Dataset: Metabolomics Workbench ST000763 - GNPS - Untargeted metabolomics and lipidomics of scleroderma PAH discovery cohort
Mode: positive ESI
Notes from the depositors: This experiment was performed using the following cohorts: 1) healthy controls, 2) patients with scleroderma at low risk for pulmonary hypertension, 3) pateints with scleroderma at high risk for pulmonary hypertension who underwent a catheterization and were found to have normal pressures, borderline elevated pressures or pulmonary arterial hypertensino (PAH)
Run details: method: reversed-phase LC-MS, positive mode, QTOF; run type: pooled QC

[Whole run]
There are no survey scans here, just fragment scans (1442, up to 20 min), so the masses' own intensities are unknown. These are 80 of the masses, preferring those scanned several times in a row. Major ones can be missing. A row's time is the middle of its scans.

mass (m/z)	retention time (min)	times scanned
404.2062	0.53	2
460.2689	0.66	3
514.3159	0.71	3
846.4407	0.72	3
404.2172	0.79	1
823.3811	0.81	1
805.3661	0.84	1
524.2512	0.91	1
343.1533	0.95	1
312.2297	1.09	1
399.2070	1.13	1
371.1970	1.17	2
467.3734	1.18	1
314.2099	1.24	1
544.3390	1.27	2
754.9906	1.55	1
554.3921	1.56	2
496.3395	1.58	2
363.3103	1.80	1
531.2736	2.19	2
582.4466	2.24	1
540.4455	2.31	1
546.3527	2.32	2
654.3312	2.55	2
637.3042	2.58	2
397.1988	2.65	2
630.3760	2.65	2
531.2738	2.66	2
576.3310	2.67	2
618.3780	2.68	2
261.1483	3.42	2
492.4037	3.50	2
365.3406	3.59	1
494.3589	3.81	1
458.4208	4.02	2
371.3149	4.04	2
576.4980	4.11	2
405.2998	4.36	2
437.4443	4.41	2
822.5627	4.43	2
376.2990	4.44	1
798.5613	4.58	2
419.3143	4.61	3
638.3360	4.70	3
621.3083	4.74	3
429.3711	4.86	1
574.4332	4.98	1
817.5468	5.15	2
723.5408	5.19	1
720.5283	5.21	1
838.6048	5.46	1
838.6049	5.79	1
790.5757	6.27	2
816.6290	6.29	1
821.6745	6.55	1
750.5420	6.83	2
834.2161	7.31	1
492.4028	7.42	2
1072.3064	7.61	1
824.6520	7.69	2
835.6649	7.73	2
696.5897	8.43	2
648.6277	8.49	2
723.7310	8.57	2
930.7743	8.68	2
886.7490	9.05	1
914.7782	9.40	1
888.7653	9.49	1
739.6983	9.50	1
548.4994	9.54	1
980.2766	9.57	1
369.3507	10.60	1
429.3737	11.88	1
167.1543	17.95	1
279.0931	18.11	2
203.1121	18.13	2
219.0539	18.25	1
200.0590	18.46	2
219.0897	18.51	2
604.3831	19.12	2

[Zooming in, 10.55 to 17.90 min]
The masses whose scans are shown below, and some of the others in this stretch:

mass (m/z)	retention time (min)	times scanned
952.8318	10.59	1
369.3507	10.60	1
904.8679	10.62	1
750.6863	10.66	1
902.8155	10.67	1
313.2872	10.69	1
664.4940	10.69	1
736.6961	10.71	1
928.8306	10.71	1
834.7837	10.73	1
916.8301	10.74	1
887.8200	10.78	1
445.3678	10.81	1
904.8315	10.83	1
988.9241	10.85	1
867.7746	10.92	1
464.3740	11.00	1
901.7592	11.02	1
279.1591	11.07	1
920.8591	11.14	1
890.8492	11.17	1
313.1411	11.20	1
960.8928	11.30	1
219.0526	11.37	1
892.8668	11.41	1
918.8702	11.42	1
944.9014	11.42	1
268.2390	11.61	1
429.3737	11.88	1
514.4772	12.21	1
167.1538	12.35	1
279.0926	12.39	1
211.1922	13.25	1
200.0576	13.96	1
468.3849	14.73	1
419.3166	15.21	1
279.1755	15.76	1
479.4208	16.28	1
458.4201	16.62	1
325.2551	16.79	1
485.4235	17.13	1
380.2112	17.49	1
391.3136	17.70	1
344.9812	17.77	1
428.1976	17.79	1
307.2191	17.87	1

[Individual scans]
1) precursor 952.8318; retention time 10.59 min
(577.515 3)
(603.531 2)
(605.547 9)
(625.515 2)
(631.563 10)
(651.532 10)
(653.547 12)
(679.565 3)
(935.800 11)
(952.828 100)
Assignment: Composition C61H110NO6+; not identified further.

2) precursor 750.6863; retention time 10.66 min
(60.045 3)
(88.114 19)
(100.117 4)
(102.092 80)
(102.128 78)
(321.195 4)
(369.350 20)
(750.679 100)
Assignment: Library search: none. No formula scored well. Low-mass fragments fit 102.128 C6H16N+, 102.092 C5H12NO+.

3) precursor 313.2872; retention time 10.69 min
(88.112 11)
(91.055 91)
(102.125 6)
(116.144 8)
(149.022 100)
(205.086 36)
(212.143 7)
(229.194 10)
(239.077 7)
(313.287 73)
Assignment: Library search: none. No formula scored well. Low-mass fragments fit 116.144 C7H18N+, 91.055 C7H7+, 88.112 C5H14N+.

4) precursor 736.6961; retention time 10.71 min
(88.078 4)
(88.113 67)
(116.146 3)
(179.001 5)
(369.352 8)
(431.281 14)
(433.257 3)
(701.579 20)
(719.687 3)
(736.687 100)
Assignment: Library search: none. Ranked ion formulas (unconfirmed): C50H90NO2+ 0.09. Low-mass fragments fit 88.113 C5H14N+.

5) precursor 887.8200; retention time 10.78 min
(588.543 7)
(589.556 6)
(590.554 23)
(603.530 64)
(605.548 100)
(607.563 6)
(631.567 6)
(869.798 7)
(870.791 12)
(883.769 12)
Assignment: Best ion formula, uncertain: C57H108NO5+. The selected precursor is its M+1 isotope peak.

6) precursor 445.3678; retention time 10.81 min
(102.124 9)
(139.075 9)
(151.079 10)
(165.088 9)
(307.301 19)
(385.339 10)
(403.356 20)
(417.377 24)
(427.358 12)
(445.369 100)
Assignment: Best ion formula, uncertain: C29H49O3+.

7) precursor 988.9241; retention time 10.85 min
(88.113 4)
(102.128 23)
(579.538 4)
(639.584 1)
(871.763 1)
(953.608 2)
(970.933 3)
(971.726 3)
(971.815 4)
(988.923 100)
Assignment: Best ion formula, uncertain: C63H122NO6+. A better scan would help confirm this.
Peak formulas, by exact mass: 579.538 = C37H71O4+; 988.923 = C63H122NO6+ (precursor)

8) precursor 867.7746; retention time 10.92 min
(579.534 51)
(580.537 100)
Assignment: Composition C55H104NaO5+; not identified further. This ion alone may not settle the call.

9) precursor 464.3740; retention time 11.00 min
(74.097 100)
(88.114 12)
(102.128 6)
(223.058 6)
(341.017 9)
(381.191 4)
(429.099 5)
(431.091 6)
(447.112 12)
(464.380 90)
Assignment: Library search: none. Ranked ion formulas (unconfirmed): C28H50NO4+ 0.17. Low-mass fragments fit 102.128 C6H16N+, 74.097 C4H12N+.

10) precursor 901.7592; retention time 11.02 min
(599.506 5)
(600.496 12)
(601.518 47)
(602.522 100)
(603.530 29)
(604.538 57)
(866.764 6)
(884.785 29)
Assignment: Composition C55H106KO6+; not identified further. This ion alone may not settle the call.

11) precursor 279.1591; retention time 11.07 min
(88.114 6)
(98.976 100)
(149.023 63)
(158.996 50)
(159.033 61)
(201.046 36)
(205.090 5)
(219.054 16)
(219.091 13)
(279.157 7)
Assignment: Reads as calcium adduct ion (CaC10H27N2O4+).

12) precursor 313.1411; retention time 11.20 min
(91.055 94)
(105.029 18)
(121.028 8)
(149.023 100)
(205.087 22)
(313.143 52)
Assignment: [M+H]+ of C19H20O4; probably Benzyl butyl phthalate, CCCCOC(=O)c1ccccc1C(=O)OCc1ccccc1 or a near isomer. Likely class: Benzene and substituted derivatives.
Ranked candidates for C19H20O4 [M+H]+: Benzyl butyl phthalate, CCCCOC(=O)c1ccccc1C(=O)OCc1ccccc1: 0.45; something else: 0.55
Peak formulas, by exact mass: 91.055 = C7H7+; 121.028 = C7H5O2+ (C12H16O2 lost); 149.023 = C8H5O3+ (C11H16O lost); 205.087 = C12H13O3+ (C7H8O lost); 313.143 = C19H21O4+ (precursor)

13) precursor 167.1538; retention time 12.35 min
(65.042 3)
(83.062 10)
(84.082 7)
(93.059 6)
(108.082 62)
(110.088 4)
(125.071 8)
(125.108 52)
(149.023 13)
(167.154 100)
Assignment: Best ion formula, uncertain: C10H19N2+. This ion alone may not settle the call.
Peak formulas, by exact mass: 108.082 = C7H10N+ (C3H9N lost); 125.108 = C7H13N2+ (C3H6 lost); 167.154 = C10H19N2+ (precursor)

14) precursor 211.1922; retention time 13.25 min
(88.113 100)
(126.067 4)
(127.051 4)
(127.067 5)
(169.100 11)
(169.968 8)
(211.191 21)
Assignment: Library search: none. Ranked ion formulas (unconfirmed): C11H23N4+ 0.09. Low-mass fragments fit 88.113 C5H14N+.

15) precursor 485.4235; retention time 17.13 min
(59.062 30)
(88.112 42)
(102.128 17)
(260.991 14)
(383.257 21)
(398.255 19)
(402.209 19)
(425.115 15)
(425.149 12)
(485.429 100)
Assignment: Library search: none. No formula scored well. Low-mass fragments fit 102.128 C6H16N+, 88.112 C5H14N+.

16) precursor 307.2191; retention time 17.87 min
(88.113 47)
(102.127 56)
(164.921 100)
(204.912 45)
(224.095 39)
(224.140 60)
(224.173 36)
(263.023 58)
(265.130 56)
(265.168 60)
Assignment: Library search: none. No formula scored well. Low-mass fragments fit 102.127 C6H16N+, 88.113 C5H14N+.

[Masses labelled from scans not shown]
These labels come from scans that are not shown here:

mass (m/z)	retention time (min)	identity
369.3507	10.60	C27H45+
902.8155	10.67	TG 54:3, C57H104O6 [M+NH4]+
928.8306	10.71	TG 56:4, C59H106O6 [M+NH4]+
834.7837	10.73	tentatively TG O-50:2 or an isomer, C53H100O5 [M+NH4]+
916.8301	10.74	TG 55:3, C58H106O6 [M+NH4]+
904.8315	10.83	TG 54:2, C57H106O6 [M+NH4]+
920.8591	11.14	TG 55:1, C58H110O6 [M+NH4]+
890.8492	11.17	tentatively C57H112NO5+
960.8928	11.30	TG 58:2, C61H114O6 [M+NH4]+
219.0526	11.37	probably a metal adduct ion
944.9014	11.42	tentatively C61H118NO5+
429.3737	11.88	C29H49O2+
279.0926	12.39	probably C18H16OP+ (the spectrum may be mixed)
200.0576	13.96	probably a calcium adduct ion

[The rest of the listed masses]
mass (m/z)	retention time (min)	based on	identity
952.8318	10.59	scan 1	probably C61H110NO6+
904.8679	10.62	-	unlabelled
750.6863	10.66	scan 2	unlabelled
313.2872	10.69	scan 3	unlabelled
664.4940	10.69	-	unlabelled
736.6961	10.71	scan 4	unlabelled
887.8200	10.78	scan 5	perhaps an isotope peak of C57H108NO5+
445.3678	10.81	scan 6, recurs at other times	tentatively C29H49O3+ (perhaps background, or a peak's tail)
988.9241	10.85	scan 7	tentatively C63H122NO6+
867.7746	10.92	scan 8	probably C55H104NaO5+
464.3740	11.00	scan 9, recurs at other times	unlabelled (perhaps background, or a peak's tail)
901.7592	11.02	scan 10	probably C55H106KO6+
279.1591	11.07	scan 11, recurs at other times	probably a calcium adduct ion (perhaps background, or a peak's tail)
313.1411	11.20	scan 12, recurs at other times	likely Benzyl butyl phthalate or an isomer, C19H20O4 [M+H]+, usually a lab contaminant (perhaps background, or a peak's tail)
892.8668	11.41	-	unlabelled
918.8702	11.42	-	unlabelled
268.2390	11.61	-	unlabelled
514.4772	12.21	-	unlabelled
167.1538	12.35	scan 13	tentatively C10H19N2+
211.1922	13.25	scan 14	unlabelled
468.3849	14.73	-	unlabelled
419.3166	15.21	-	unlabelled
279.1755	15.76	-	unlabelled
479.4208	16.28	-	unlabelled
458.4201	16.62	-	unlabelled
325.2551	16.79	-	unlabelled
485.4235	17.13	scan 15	unlabelled
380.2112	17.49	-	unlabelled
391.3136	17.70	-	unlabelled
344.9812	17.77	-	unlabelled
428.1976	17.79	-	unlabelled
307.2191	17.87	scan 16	unlabelled